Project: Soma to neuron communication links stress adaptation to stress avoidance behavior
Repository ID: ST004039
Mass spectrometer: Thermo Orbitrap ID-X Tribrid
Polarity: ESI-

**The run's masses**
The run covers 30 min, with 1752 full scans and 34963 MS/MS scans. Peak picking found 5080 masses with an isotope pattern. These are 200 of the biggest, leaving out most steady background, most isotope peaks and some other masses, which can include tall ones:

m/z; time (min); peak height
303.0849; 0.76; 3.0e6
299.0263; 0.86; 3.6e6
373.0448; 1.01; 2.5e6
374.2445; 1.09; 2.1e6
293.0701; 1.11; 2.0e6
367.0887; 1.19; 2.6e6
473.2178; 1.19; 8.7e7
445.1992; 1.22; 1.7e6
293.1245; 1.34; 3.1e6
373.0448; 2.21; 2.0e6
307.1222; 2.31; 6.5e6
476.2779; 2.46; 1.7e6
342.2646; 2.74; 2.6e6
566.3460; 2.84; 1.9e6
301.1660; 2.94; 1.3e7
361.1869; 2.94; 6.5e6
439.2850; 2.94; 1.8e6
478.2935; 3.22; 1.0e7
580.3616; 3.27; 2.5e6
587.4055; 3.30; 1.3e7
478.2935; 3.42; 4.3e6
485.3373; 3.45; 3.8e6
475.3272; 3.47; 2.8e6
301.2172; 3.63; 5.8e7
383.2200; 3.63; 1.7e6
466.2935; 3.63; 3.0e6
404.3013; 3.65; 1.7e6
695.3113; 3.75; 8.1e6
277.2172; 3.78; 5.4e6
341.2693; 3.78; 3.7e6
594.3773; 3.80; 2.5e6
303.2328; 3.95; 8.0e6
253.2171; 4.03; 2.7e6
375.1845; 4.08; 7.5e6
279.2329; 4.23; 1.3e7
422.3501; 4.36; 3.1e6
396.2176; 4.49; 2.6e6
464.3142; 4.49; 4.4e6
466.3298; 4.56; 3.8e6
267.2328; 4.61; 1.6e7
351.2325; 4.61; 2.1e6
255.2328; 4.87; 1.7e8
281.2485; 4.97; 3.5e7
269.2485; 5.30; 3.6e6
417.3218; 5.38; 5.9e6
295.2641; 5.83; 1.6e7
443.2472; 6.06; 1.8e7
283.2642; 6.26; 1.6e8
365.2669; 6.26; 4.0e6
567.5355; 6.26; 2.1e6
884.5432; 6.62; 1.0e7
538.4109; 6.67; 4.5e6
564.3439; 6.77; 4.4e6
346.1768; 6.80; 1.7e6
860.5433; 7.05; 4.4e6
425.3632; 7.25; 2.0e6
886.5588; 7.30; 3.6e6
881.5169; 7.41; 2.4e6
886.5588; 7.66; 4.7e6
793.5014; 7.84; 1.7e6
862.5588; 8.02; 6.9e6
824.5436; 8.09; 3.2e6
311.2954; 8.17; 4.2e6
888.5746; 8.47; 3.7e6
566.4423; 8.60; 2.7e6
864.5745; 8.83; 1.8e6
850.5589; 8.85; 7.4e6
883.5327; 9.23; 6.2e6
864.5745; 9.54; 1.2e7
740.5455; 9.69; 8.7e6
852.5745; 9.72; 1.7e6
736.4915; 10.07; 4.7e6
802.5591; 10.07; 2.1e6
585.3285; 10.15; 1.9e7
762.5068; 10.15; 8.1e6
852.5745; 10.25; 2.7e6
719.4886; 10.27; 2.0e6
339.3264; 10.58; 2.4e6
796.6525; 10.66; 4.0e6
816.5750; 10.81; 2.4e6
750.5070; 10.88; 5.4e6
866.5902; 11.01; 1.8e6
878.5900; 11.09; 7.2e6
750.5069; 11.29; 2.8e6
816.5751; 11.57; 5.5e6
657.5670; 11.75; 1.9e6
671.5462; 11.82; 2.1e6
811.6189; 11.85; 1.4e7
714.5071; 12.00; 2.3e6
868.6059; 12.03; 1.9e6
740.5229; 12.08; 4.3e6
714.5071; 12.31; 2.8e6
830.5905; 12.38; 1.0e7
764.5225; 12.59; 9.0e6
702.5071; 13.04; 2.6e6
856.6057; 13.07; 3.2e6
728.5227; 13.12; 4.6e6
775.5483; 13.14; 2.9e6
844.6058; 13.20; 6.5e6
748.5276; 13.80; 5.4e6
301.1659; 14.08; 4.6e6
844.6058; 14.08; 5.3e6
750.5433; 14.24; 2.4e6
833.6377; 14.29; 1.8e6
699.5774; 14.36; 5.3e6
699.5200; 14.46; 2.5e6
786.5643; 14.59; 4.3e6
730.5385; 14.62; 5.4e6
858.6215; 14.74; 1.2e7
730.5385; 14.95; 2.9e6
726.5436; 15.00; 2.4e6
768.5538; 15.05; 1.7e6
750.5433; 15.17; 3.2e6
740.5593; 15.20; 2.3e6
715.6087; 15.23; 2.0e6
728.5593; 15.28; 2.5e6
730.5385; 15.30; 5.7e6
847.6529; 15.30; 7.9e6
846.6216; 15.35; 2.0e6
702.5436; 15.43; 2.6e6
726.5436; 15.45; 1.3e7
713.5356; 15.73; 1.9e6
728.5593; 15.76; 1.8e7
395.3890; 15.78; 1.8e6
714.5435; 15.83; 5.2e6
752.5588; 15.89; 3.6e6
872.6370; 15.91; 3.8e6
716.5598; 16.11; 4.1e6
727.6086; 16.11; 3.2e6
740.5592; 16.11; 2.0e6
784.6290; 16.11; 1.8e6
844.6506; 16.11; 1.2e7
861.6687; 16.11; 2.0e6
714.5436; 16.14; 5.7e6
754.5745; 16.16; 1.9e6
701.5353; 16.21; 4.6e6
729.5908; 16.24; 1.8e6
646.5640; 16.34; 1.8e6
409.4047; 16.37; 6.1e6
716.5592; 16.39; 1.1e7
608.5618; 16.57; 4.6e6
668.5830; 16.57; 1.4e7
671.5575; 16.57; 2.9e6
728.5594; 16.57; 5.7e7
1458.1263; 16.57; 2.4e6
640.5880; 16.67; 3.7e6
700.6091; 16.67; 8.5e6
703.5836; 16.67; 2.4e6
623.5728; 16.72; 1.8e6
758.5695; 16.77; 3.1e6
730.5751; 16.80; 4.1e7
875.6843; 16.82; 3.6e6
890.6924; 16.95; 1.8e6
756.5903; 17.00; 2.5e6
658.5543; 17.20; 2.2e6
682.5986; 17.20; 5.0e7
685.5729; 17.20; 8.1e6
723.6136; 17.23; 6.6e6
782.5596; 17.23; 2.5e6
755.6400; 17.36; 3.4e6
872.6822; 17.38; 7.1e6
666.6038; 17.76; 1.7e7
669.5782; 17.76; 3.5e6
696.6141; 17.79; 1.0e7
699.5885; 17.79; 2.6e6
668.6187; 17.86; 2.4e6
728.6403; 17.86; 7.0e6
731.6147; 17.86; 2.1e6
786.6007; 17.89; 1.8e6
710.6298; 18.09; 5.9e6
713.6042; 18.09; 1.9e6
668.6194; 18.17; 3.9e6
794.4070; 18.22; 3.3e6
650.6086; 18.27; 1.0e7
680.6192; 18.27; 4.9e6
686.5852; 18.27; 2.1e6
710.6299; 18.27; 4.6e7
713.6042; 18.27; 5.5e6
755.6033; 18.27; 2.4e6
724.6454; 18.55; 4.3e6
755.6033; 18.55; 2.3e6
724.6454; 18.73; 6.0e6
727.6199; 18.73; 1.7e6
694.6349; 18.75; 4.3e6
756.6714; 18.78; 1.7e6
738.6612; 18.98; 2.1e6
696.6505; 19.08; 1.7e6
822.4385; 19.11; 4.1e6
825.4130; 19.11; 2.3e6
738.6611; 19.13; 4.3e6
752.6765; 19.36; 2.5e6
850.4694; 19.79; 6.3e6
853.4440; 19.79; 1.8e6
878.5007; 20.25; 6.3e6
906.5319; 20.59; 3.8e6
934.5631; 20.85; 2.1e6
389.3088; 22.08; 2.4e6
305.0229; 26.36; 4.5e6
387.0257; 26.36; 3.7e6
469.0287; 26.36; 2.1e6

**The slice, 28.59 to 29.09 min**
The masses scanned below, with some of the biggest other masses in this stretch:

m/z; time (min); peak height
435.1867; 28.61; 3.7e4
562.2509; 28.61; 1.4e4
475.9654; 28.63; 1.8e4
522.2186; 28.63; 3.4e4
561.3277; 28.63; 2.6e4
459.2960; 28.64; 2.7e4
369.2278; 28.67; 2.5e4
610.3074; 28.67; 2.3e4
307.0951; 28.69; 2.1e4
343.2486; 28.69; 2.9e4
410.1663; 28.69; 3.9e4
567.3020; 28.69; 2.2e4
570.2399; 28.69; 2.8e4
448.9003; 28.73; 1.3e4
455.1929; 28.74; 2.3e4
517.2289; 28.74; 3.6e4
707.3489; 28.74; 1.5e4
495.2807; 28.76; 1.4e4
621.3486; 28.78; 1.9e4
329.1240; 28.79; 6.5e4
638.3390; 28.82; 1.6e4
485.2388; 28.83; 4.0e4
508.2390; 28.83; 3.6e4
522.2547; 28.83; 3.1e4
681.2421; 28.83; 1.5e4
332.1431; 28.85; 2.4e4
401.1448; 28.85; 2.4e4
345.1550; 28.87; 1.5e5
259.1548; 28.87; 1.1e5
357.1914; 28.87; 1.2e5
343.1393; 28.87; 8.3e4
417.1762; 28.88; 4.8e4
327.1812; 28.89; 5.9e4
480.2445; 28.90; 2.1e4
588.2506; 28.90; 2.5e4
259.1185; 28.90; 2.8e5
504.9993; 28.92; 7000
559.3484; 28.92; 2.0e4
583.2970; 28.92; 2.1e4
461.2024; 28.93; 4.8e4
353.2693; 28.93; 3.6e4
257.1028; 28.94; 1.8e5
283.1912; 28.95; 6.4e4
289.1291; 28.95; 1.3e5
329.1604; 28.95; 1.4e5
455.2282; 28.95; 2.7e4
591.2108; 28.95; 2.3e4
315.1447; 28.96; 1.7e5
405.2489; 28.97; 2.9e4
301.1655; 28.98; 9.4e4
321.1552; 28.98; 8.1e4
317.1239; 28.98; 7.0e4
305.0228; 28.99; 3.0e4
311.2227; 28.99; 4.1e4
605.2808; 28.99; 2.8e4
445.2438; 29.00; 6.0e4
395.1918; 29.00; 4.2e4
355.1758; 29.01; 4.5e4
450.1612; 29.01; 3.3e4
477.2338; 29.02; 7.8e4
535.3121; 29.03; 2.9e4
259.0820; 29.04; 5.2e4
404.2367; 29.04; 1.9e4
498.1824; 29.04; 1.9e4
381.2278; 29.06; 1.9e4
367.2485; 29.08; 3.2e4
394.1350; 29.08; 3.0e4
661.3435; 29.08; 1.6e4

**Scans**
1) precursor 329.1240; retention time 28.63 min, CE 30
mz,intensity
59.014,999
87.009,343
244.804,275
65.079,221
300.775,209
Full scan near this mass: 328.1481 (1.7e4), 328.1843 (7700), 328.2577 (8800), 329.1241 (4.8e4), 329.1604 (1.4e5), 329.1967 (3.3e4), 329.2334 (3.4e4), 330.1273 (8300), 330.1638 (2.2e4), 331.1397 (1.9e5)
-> Ion formula C15H21O8-; adduct and structure open.
Peak assignments: 59.014: C2H3O2-; 87.009: C3H3O3-

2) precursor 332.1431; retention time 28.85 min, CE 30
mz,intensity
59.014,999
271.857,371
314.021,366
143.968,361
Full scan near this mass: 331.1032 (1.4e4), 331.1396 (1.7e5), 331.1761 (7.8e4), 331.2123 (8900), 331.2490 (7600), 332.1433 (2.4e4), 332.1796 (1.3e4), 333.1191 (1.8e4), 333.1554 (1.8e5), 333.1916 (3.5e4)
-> Ion formula C15H23O8-; adduct and structure open. The selected precursor is its M+1 isotope peak.

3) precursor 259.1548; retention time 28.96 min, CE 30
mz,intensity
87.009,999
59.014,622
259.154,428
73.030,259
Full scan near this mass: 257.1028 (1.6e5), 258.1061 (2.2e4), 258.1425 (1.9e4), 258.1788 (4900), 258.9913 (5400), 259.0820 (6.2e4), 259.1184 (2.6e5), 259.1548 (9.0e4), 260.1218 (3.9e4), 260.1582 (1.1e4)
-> Ion formula C13H23O5-; adduct and structure open.
Peak assignments: 59.014: C2H3O2-; 73.030: C3H5O2- loss of C10H18O3; 87.009: C3H3O3- loss of C10H20O2; 259.154: C13H23O5- (precursor)

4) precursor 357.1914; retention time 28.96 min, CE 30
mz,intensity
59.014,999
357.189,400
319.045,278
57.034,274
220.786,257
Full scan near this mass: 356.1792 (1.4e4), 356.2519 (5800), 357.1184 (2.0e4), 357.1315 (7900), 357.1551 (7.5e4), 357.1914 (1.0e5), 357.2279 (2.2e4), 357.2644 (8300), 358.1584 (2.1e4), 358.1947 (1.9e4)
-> Ion formula C18H29O7-; adduct and structure open.
Peak assignments: 57.034: C3H5O-; 59.014: C2H3O2-; 357.189: C18H29O7- (precursor)

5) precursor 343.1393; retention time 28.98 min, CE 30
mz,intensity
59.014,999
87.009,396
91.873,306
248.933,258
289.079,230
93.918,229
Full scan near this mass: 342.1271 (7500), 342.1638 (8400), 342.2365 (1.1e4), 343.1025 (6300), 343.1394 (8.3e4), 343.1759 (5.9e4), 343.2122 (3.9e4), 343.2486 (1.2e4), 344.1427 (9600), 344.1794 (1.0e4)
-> Ion formula C16H23O8-; adduct and structure open. A better scan would help confirm this. The spectrum may be mixed.
Peak assignments: 59.014: C2H3O2-; 87.009: C3H3O3-

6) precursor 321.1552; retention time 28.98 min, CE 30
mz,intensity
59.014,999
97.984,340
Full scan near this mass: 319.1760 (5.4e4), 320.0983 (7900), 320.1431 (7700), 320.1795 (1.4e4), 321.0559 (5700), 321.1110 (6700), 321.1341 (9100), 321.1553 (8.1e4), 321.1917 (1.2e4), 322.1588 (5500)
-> Ion formula C14H25O8-; adduct and structure open. A better scan would help confirm this.
Peak assignments: 59.014: C2H3O2-

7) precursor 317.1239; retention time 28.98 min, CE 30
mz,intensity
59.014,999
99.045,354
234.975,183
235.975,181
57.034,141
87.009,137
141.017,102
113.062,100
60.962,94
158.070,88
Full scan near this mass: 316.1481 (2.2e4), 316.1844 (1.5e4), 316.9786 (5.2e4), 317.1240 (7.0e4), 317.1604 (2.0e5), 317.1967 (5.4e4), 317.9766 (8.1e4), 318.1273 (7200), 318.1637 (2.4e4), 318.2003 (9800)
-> Ion formula C14H21O8-; adduct and structure open. This ion alone may not settle the call.
Peak assignments: 57.034: C3H5O-; 59.014: C2H3O2-; 87.009: C3H3O3-; 99.045: C5H7O2-; 113.062: C6H9O2-

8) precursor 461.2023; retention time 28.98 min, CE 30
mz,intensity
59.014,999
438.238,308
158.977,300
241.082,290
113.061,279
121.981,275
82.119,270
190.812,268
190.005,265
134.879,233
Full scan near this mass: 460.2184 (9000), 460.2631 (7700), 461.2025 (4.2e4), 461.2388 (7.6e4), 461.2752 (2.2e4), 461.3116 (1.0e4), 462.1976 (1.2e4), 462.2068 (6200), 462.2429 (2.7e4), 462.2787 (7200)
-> Tentative composition C21H33O11-. A better scan would help confirm this. The spectrum may be mixed.

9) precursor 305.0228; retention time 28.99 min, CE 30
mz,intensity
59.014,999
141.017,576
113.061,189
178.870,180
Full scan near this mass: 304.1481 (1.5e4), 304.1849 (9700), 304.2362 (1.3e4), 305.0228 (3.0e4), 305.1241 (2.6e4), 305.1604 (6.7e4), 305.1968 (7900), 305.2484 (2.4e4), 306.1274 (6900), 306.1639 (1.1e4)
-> Probably not a sample metabolite as such: salt cluster ion, C8H12O8Na3-. The spectrum may be mixed.

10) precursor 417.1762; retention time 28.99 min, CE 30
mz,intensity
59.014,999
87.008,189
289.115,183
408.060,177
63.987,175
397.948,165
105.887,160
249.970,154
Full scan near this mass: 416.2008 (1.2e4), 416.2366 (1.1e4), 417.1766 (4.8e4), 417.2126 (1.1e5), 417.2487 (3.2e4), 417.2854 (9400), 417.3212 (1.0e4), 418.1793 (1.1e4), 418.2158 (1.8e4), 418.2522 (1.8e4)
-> Tentative composition C19H29O10-. A better scan would help confirm this. The spectrum may be mixed.
Peak assignments: 59.014: C2H3O2-; 87.008: C3H3O3-

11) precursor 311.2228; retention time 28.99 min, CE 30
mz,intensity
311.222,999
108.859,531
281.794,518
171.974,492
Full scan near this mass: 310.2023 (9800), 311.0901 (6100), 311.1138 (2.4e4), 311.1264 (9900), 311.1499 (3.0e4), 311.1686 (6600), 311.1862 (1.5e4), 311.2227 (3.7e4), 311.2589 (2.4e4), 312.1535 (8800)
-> Tentative composition C18H31O4-. A better scan would help confirm this. The spectrum may be mixed.

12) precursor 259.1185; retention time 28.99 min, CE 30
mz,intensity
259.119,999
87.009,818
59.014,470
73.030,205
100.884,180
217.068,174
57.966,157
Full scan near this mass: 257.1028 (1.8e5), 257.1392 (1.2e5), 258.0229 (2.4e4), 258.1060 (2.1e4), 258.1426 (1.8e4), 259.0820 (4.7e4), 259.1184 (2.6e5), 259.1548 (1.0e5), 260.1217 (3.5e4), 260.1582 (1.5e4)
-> Ion formula C12H19O6-; adduct and structure open.
Peak assignments: 59.014: C2H3O2-; 73.030: C3H5O2- loss of C9H14O4; 87.009: C3H3O3- loss of C9H16O3; 259.119: C12H19O6- (precursor)

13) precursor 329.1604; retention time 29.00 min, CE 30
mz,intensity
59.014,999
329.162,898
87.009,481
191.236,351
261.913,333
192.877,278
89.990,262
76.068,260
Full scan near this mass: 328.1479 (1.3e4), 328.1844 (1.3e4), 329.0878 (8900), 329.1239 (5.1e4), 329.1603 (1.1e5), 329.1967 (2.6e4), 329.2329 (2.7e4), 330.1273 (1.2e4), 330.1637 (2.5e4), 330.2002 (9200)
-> Ion formula C16H25O7-; adduct and structure open. A better scan would help confirm this. The spectrum may be mixed.

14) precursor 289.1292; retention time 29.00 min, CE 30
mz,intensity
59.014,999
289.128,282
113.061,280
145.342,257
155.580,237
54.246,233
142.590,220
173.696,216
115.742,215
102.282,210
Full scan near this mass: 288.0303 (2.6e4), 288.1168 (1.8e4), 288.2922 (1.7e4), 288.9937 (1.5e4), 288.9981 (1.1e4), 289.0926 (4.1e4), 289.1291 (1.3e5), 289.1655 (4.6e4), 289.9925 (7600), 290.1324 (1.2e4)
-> Tentative composition C13H21O7-. Some main peaks are unassigned, so the spectrum may be mixed.

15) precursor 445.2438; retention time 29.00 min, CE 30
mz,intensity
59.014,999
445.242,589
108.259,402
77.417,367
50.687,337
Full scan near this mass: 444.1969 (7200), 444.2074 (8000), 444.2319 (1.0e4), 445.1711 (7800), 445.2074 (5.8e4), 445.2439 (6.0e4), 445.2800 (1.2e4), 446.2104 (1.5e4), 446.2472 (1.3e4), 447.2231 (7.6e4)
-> Tentative composition C22H37O9-. A better scan would help confirm this. The spectrum may be mixed.

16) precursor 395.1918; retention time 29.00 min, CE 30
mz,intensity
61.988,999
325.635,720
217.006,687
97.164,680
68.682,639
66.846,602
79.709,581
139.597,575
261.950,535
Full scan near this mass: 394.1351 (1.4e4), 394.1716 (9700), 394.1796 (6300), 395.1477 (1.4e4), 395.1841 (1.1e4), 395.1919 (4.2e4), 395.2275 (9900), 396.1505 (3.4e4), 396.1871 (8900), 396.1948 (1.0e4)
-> Tentative composition C17H31O10-. A better scan would help confirm this. Some main peaks are unassigned, so the spectrum may be mixed.

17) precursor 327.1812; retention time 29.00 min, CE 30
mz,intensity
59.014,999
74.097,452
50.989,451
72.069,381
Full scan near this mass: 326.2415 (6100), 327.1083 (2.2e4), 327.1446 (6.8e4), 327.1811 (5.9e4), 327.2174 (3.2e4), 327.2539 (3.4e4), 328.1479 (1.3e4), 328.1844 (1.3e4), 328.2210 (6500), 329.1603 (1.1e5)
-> Tentative composition C17H27O6-. A better scan would help confirm this. The spectrum may be mixed.

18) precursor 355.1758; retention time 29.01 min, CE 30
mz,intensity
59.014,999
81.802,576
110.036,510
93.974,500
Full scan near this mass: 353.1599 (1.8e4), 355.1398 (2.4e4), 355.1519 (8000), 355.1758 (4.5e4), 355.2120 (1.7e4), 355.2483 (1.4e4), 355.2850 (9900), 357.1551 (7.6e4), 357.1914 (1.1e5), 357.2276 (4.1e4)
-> Ion formula C18H27O7-; adduct and structure open. This ion alone may not settle the call. The spectrum may be mixed.
Peak assignments: 59.014: C2H3O2-; 110.036: C6H6O2-•

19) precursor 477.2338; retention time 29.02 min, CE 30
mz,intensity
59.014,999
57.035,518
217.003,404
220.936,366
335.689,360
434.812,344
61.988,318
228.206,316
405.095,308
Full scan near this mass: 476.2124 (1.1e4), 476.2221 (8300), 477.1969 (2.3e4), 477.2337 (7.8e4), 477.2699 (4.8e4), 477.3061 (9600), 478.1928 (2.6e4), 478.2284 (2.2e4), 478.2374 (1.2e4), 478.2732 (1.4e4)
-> Tentative composition C22H37O11-. A better scan would help confirm this. Some main peaks are unassigned, so the spectrum may be mixed. The spectrum may be mixed.

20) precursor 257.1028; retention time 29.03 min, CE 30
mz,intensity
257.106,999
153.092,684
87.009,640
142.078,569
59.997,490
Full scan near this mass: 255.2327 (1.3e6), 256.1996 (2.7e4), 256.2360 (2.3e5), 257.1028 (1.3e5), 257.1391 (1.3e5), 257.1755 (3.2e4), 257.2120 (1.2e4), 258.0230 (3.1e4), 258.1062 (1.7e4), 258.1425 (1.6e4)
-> Ion formula C12H17O6-; adduct and structure open.
Peak assignments: 87.009: C3H3O3- loss of C9H14O3; 142.078: C11H10-•; 153.092: C9H13O2- loss of C3H4O4; 257.106: C12H17O6- (precursor)

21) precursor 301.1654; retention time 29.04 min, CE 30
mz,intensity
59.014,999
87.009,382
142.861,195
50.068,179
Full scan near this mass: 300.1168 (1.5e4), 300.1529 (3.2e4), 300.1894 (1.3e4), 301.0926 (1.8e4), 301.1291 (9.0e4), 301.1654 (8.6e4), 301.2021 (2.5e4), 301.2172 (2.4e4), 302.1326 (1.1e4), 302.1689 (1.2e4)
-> Ion formula C15H25O6-; adduct and structure open.
Peak assignments: 59.014: C2H3O2-; 87.009: C3H3O3-

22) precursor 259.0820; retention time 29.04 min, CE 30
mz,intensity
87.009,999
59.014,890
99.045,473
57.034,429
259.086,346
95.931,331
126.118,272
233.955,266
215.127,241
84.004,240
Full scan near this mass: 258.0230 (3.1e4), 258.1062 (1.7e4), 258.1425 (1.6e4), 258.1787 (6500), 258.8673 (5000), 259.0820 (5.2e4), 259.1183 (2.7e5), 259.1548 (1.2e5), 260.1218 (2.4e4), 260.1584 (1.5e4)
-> Ion formula C11H15O7-; adduct and structure open.
Peak assignments: 57.034: C3H5O-; 59.014: C2H3O2-; 87.009: C3H3O3- loss of C8H12O4; 99.045: C5H7O2- loss of C6H8O5

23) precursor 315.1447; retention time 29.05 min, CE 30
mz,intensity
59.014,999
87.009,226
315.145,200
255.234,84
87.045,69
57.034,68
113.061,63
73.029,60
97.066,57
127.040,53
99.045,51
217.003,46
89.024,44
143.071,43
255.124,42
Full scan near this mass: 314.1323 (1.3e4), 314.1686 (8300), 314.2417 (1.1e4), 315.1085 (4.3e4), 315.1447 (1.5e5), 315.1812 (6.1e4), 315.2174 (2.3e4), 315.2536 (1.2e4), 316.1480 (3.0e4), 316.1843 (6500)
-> Tentative composition C15H23O7-.
Peak assignments: 57.034: C3H5O-; 59.014: C2H3O2-; 73.029: C3H5O2-; 87.009: C3H3O3-; 87.045: C4H7O2-; 89.024: C3H5O3-; 97.066: C6H9O-; 99.045: C5H7O2-; 113.061: C6H9O2-; 127.040: C6H7O3- loss of C9H16O4; 143.071: C7H11O3- loss of C8H12O4; 255.124: C13H19O5- loss of C2H4O2; 315.145: C15H23O7- (precursor)

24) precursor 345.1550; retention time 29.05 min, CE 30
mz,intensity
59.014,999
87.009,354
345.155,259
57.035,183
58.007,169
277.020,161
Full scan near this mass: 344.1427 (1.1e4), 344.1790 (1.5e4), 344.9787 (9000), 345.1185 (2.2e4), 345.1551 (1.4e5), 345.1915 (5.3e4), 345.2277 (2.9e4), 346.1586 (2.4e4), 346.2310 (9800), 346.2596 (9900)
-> Ion formula C16H25O8-; adduct and structure open.
Peak assignments: 57.035: C3H5O-; 59.014: C2H3O2-; 87.009: C3H3O3-; 345.155: C16H25O8- (precursor)

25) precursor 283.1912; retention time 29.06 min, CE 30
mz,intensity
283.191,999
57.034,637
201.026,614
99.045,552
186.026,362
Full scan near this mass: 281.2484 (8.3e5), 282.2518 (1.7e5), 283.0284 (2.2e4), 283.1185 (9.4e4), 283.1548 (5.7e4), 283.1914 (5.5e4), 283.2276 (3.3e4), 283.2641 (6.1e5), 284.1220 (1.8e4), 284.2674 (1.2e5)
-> Ion formula C16H27O4-; adduct and structure open.
Peak assignments: 57.034: C3H5O-; 99.045: C5H7O2- loss of C11H20O2; 283.191: C16H27O4- (precursor)

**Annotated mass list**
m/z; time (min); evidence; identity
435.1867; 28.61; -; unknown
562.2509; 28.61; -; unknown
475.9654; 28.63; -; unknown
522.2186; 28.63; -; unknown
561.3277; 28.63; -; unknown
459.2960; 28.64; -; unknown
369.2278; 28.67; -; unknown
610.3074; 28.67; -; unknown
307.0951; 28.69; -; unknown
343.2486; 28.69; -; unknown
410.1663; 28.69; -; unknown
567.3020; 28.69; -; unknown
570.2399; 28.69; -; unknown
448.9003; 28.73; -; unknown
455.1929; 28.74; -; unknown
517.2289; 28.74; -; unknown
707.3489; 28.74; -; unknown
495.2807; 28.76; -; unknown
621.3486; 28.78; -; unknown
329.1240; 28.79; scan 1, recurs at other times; C15H21O8- (perhaps background, or a peak's tail)
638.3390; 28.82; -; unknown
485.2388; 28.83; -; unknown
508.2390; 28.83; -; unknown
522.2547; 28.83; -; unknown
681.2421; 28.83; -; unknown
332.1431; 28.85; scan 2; perhaps an isotope peak of C15H23O8-
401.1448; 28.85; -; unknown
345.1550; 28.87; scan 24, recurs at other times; C16H25O8- (perhaps background, or a peak's tail)
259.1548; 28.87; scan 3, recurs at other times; C13H23O5- (perhaps background, or a peak's tail)
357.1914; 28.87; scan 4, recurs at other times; C18H29O7- (perhaps background, or a peak's tail)
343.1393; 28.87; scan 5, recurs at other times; probably C16H23O8- (the spectrum may be mixed) (perhaps background, or a peak's tail)
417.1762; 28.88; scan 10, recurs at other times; tentatively C19H29O10- (the spectrum may be mixed) (perhaps background, or a peak's tail)
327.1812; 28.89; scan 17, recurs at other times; tentatively C17H27O6- (the spectrum may be mixed) (perhaps background, or a peak's tail)
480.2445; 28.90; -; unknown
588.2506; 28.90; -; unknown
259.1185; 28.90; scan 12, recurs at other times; C12H19O6- (perhaps background, or a peak's tail)
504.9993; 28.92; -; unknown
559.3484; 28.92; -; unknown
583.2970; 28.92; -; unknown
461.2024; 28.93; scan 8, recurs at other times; tentatively C21H33O11- (the spectrum may be mixed) (perhaps background, or a peak's tail)
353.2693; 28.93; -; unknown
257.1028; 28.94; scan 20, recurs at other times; C12H17O6- (perhaps background, or a peak's tail)
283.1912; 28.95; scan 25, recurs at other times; C16H27O4- (perhaps background, or a peak's tail)
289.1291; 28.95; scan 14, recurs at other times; tentatively C13H21O7- (the spectrum may be mixed) (perhaps background, or a peak's tail)
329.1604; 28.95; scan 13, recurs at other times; probably C16H25O7- (the spectrum may be mixed) (perhaps background, or a peak's tail)
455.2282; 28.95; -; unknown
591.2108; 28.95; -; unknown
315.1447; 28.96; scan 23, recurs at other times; tentatively C15H23O7- (perhaps background, or a peak's tail)
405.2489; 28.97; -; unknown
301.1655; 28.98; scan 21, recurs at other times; C15H25O6- (perhaps background, or a peak's tail)
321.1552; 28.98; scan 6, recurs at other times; probably C14H25O8- (perhaps background, or a peak's tail)
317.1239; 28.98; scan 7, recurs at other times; probably C14H21O8- (perhaps background, or a peak's tail)
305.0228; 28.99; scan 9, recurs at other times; probably a salt cluster ion (perhaps background, or a peak's tail)
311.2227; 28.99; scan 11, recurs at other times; tentatively C18H31O4- (the spectrum may be mixed) (perhaps background, or a peak's tail)
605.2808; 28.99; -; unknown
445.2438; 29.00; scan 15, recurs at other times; tentatively C22H37O9- (the spectrum may be mixed) (perhaps background, or a peak's tail)
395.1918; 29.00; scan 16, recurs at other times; tentatively C17H31O10- (the spectrum may be mixed) (perhaps background, or a peak's tail)
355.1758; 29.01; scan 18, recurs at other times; probably C18H27O7- (the spectrum may be mixed) (perhaps background, or a peak's tail)
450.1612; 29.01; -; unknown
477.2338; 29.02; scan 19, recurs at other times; tentatively C22H37O11- (the spectrum may be mixed) (perhaps background, or a peak's tail)
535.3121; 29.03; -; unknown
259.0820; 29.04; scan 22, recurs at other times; C11H15O7- (perhaps background, or a peak's tail)
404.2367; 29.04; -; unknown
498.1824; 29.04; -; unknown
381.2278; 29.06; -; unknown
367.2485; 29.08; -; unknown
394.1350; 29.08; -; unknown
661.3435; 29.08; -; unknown